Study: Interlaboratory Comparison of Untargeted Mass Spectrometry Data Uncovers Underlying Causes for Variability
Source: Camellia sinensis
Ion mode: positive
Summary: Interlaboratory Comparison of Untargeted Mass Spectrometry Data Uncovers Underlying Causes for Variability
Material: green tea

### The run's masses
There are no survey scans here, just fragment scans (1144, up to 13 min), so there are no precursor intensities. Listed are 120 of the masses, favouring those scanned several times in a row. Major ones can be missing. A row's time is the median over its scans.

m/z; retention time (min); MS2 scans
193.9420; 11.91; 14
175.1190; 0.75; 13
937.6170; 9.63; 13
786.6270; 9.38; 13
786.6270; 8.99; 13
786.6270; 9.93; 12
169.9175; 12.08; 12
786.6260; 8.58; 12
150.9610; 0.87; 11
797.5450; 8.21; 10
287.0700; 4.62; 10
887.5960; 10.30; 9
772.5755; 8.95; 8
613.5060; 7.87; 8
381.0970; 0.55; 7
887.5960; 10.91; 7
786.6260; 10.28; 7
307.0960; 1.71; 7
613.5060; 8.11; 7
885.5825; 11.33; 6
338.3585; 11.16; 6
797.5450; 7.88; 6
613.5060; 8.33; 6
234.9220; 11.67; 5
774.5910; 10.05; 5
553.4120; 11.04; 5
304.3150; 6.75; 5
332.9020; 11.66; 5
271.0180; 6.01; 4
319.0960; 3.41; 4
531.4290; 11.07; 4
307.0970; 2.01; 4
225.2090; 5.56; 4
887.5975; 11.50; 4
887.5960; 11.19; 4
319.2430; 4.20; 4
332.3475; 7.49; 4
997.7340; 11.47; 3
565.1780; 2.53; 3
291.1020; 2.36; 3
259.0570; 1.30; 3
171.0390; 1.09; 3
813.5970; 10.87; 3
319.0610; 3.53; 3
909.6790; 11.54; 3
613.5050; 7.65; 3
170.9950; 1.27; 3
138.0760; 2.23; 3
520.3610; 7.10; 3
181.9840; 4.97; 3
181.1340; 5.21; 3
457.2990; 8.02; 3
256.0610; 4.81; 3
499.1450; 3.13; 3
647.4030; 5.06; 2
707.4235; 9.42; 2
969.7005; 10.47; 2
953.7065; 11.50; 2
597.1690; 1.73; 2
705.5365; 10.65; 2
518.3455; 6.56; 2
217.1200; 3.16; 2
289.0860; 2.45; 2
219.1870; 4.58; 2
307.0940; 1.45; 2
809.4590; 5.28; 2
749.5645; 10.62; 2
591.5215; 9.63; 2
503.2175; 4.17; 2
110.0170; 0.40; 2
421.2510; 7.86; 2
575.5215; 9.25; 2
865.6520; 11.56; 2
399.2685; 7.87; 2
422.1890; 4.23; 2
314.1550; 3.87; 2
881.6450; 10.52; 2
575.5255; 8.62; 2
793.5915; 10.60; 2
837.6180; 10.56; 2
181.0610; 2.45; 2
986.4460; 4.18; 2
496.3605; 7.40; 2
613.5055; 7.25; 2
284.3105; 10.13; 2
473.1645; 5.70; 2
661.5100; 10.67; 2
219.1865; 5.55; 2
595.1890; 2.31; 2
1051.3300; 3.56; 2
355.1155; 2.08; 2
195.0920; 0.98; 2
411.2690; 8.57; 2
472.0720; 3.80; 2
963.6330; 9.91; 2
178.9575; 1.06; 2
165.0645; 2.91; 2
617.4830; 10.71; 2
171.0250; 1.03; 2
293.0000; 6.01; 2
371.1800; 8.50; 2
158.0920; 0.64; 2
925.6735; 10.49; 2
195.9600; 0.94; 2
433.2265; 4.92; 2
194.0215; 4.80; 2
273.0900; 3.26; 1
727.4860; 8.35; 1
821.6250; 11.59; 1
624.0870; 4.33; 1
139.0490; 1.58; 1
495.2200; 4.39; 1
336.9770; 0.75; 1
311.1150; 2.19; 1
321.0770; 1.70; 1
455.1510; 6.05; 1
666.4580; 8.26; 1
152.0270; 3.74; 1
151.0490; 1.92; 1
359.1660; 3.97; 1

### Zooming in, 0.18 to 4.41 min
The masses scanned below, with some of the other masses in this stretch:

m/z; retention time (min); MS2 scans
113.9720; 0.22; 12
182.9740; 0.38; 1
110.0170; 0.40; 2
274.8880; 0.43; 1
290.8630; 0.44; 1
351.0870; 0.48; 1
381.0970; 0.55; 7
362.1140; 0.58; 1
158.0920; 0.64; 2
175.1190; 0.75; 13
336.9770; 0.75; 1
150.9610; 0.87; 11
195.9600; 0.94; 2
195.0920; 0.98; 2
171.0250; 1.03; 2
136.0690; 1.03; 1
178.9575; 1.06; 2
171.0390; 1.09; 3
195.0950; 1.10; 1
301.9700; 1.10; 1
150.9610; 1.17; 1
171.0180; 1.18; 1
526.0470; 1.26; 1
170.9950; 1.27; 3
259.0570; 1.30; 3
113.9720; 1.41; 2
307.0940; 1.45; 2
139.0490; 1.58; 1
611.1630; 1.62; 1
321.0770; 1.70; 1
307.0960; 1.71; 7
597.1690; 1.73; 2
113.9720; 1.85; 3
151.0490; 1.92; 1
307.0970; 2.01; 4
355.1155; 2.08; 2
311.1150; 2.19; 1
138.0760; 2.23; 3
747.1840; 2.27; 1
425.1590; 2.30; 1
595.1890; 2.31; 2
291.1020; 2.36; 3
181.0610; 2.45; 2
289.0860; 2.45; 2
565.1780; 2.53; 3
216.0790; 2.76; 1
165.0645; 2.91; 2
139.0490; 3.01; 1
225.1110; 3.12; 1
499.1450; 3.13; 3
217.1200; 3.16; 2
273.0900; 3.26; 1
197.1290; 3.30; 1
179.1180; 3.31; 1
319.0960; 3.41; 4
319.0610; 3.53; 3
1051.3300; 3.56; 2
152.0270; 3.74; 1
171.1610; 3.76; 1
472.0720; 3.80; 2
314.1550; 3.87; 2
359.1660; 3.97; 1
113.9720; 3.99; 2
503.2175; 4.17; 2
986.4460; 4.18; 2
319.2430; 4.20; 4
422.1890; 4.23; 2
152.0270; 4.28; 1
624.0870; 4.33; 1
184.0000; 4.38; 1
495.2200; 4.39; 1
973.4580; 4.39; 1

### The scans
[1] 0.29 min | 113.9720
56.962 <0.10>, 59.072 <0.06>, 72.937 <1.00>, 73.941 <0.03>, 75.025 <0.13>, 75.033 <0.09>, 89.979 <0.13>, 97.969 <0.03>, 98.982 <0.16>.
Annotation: Reads as inorganic or metal-containing ion.

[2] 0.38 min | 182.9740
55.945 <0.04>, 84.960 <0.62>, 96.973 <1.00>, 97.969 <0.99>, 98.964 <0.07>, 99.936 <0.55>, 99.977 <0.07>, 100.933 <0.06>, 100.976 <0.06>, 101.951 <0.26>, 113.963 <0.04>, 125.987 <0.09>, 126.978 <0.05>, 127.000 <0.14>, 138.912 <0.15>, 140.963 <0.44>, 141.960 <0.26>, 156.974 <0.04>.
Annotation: Reads as inorganic or metal-containing ion.

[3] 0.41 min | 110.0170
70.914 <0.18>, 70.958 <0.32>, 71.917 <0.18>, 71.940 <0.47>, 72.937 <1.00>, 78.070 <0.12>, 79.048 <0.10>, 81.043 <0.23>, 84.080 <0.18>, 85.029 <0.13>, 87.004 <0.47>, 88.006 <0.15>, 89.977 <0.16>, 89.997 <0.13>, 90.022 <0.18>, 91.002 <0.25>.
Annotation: Reads as inorganic or metal-containing ion. This scan alone may not settle the call.

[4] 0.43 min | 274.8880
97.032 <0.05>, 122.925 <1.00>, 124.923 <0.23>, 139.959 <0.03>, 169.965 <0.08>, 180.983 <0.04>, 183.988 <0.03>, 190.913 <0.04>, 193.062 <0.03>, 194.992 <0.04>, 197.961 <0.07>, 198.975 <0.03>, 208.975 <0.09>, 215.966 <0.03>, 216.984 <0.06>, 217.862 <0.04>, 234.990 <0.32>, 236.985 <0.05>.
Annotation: Reads as inorganic or metal-containing ion.

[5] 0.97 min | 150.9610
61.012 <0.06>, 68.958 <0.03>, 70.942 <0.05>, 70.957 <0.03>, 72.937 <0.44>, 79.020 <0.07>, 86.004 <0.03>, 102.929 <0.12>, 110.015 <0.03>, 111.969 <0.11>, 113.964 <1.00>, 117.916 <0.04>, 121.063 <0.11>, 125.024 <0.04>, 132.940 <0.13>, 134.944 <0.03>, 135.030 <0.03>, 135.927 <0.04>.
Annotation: Reads as inorganic or metal-containing ion.

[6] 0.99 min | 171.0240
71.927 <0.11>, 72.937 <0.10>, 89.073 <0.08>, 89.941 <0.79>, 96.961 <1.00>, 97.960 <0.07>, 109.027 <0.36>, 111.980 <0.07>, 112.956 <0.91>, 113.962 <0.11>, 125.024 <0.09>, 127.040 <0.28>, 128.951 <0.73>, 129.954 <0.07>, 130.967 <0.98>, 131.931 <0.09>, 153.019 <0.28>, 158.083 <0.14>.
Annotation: Reads as inorganic or metal-containing ion.

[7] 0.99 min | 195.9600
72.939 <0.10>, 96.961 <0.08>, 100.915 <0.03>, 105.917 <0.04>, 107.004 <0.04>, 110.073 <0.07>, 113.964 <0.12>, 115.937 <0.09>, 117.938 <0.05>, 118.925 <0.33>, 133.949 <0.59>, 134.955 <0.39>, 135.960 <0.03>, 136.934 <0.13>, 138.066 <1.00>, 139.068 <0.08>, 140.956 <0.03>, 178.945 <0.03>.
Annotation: Reads as inorganic or metal-containing ion.

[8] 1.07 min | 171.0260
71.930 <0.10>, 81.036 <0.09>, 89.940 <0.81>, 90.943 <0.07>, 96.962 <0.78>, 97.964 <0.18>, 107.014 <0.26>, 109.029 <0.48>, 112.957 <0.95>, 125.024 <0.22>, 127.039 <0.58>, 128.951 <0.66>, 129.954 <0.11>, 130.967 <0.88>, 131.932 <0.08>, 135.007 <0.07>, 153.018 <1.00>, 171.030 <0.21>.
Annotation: Reads as inorganic or metal-containing ion.

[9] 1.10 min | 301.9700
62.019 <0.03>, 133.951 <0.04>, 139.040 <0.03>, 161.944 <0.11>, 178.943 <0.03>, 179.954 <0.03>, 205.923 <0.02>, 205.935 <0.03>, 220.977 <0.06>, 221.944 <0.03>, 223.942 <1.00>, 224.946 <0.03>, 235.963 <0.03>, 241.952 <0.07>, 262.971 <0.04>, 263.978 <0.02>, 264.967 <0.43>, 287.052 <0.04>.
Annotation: Reads as inorganic or metal-containing ion.

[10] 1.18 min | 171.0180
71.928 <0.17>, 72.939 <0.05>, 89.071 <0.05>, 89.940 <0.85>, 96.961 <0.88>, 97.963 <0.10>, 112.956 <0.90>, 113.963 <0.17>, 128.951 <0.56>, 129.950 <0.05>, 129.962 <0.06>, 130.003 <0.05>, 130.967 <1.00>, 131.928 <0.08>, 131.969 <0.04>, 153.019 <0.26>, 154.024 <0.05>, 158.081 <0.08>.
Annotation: Reads as inorganic or metal-containing ion.

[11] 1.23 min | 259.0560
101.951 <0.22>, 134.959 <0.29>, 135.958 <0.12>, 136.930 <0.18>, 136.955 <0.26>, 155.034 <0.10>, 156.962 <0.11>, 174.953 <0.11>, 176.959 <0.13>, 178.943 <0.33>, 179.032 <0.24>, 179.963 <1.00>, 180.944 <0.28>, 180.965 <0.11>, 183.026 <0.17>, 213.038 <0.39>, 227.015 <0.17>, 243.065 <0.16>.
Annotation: Reads as inorganic or metal-containing ion.

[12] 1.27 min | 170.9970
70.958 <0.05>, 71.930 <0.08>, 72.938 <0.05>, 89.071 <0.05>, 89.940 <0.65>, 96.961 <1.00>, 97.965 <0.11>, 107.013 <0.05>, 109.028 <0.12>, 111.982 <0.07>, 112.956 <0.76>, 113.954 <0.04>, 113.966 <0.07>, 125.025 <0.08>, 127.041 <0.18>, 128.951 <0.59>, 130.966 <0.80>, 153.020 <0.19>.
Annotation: Reads as inorganic or metal-containing ion.

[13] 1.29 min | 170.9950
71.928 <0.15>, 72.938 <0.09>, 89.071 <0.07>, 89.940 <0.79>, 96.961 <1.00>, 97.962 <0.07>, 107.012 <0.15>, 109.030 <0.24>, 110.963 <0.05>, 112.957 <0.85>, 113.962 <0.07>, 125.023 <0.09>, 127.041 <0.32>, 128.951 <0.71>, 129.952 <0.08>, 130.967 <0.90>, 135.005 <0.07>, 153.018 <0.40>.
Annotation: Reads as inorganic or metal-containing ion.

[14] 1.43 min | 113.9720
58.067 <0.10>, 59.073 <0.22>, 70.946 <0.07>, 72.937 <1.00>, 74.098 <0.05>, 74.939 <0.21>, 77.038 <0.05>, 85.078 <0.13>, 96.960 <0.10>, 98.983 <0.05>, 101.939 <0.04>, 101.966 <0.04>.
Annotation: Reads as inorganic or metal-containing ion.

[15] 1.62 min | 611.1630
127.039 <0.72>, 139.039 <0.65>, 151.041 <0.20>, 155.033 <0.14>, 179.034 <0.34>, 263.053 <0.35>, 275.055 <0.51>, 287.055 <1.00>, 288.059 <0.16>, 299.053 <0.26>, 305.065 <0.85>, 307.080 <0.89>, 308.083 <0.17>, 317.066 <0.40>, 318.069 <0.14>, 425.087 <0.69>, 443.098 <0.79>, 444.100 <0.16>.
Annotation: Best ion formula, uncertain: C27H31O16+. This scan alone may not settle the call.
Peak formulas, by exact mass:
- m/z 127.039 C6H7O3+
- m/z 139.039 C7H7O3+
- m/z 155.033 C7H7O4+
- m/z 179.034 C9H7O4+
- m/z 263.053 C13H11O6+
- m/z 275.055 C14H11O6+
- m/z 287.055 C15H11O6+
- m/z 299.053 C16H11O6+
- m/z 305.065 C15H13O7+
- m/z 307.080 C15H15O7+
- m/z 317.066 C16H13O7+
- m/z 443.098 C22H19O10+

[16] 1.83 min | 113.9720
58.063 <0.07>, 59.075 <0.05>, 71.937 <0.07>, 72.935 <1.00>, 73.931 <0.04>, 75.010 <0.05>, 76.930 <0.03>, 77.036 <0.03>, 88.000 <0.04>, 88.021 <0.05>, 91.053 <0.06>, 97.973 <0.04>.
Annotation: Reads as inorganic or metal-containing ion.

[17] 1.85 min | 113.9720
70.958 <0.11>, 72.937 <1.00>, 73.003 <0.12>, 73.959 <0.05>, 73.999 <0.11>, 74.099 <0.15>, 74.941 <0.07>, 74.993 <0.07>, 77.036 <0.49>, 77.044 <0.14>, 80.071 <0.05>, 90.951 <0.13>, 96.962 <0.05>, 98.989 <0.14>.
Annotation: Reads as inorganic or metal-containing ion. This scan alone may not settle the call.

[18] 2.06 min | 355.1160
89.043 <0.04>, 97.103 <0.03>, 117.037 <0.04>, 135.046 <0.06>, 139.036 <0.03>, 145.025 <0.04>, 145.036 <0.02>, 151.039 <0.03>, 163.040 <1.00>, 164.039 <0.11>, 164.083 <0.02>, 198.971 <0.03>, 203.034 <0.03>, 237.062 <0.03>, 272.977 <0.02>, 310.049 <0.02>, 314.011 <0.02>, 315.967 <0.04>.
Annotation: Best ion formula, uncertain: C20H19O6+. This scan alone may not settle the call.
Peak formulas, by exact mass:
- m/z 163.040 C9H7O3+

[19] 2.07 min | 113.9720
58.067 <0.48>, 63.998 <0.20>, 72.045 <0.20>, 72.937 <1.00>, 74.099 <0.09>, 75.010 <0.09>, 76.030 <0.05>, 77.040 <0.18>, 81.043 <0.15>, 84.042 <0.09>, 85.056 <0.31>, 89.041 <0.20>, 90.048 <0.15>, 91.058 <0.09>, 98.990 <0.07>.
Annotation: Reads as inorganic or metal-containing ion. This scan alone may not settle the call.

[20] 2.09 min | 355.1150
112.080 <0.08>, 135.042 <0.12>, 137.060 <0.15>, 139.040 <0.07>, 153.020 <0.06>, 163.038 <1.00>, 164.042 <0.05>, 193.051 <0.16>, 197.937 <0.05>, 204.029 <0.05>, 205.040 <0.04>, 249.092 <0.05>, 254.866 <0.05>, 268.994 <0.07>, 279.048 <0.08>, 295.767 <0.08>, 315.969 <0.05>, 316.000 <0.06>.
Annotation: Best ion formula, uncertain: C20H19O6+. This scan alone may not settle the call.
Peak formulas, by exact mass:
- m/z 137.060 C8H9O2+
- m/z 139.040 C7H7O3+
- m/z 153.020 C7H5O4+
- m/z 163.038 C9H7O3+
- m/z 193.051 C10H9O4+
- m/z 249.092 C17H13O2+

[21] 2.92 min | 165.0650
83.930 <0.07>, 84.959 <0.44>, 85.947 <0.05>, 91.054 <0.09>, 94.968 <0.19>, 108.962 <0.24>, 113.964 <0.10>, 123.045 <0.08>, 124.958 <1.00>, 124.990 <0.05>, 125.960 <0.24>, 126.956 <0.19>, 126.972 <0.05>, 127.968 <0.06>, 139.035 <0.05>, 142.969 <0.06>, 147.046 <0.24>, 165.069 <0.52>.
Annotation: Reads as inorganic or metal-containing ion. This scan alone may not settle the call.

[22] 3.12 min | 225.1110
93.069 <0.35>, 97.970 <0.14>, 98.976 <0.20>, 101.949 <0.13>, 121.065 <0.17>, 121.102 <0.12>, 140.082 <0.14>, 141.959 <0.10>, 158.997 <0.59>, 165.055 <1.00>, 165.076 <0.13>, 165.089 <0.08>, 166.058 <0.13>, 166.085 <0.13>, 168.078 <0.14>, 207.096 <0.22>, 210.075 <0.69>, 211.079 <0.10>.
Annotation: Ion C12H17O4+, likely [M+H]+ of C12H16O4; structure open.

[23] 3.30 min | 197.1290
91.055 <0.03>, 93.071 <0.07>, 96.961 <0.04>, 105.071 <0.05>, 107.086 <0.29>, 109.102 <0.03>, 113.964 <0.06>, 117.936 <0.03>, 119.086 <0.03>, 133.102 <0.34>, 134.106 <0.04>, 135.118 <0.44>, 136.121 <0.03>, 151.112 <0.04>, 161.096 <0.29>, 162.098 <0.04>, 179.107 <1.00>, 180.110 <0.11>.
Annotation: Best ion formula, uncertain: C10H17N2O2+.

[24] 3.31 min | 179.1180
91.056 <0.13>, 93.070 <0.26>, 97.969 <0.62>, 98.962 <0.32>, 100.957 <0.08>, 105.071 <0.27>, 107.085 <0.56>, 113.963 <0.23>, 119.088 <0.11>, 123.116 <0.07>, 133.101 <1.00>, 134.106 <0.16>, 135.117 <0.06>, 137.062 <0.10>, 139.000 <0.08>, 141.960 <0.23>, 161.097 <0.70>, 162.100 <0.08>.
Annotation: The ion is C10H15N2O+.

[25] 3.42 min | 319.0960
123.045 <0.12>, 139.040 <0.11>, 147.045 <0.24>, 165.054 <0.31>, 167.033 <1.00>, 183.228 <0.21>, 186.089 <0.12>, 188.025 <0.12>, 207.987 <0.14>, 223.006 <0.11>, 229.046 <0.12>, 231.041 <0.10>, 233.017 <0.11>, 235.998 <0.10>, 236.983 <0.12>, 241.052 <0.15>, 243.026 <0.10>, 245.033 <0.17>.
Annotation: Best ion formula, uncertain: C20H15O4+. This scan alone may not settle the call.
Peak formulas, by exact mass:
- m/z 123.045 C7H7O2+
- m/z 139.040 C7H7O3+
- m/z 147.045 C9H7O2+
- m/z 165.054 C9H9O3+
- m/z 167.033 C8H7O4+

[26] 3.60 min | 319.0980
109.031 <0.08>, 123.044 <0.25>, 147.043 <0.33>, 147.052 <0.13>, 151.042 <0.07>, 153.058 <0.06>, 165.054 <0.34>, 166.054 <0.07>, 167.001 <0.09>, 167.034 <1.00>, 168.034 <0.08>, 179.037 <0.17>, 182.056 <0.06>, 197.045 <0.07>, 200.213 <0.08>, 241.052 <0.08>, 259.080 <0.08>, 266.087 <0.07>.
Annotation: Best ion formula, uncertain: C20H15O4+. This scan alone may not settle the call.
Peak formulas, by exact mass:
- m/z 123.044 C7H7O2+
- m/z 147.043 C9H7O2+
- m/z 165.054 C9H9O3+
- m/z 167.034 C8H7O4+

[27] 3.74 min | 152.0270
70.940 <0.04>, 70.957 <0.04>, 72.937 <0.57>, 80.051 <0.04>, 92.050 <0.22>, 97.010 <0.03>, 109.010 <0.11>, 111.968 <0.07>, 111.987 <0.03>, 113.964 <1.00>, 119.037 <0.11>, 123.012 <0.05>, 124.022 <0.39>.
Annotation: Reads as inorganic or metal-containing ion.

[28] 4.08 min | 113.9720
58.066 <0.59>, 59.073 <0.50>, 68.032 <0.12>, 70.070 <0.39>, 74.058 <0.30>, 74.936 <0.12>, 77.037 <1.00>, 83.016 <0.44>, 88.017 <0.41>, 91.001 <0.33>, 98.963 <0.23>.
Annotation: Reads as inorganic or metal-containing ion. This scan alone may not settle the call.

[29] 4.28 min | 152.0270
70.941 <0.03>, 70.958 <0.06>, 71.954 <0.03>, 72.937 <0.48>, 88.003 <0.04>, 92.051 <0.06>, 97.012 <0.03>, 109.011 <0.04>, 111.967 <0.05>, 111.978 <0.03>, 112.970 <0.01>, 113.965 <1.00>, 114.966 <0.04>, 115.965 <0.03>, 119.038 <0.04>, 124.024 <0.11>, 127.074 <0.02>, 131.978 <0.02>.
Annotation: Reads as inorganic or metal-containing ion.

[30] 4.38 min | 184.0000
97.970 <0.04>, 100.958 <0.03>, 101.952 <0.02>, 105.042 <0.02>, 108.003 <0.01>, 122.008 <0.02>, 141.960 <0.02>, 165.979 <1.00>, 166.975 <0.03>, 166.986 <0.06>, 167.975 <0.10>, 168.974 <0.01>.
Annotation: Reads as inorganic or metal-containing ion.

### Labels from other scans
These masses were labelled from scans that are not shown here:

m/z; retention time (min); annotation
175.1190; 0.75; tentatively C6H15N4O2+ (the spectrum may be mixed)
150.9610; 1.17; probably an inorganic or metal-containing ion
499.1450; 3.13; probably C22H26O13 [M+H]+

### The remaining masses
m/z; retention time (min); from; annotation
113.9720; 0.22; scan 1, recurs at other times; probably an inorganic or metal-containing ion (perhaps background, or a peak's tail)
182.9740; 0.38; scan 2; probably an inorganic or metal-containing ion
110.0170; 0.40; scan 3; probably an inorganic or metal-containing ion
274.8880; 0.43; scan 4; probably an inorganic or metal-containing ion
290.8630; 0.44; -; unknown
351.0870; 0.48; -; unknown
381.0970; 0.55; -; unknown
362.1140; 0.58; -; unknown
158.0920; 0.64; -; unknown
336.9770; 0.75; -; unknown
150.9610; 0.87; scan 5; probably an inorganic or metal-containing ion
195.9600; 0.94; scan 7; probably an inorganic or metal-containing ion
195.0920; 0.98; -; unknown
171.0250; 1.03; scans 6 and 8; probably an inorganic or metal-containing ion
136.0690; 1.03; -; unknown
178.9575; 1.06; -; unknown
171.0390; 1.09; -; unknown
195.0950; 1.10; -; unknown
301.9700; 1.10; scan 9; probably an inorganic or metal-containing ion
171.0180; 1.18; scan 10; probably an inorganic or metal-containing ion
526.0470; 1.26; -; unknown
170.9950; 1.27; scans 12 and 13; probably an inorganic or metal-containing ion
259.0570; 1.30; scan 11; probably an inorganic or metal-containing ion
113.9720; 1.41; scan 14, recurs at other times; probably an inorganic or metal-containing ion (perhaps background, or a peak's tail)
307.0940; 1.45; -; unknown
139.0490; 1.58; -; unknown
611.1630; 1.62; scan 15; tentatively C27H31O16+
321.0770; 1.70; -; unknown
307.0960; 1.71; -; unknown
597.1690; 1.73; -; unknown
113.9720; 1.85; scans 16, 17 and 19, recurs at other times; probably an inorganic or metal-containing ion (perhaps background, or a peak's tail)
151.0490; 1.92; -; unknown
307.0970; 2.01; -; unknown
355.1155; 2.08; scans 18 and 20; tentatively C20H19O6+
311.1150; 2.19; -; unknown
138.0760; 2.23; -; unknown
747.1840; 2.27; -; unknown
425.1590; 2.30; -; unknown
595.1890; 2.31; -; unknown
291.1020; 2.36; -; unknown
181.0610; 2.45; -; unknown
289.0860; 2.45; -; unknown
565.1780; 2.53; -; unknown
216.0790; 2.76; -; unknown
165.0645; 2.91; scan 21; probably an inorganic or metal-containing ion
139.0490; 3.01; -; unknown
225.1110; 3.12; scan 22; probably C12H16O4 [M+H]+
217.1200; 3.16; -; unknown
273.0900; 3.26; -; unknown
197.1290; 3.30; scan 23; tentatively C10H17N2O2+
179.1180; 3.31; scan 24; probably C10H15N2O+
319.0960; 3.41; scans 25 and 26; tentatively C20H15O4+
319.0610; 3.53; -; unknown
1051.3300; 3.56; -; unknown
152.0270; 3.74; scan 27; probably an inorganic or metal-containing ion
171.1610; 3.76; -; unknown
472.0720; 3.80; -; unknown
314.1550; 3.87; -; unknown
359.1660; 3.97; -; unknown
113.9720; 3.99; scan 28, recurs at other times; probably an inorganic or metal-containing ion (perhaps background, or a peak's tail)
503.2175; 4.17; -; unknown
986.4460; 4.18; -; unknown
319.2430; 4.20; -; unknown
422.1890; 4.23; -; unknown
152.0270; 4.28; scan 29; probably an inorganic or metal-containing ion
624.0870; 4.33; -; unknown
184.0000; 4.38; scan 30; probably an inorganic or metal-containing ion
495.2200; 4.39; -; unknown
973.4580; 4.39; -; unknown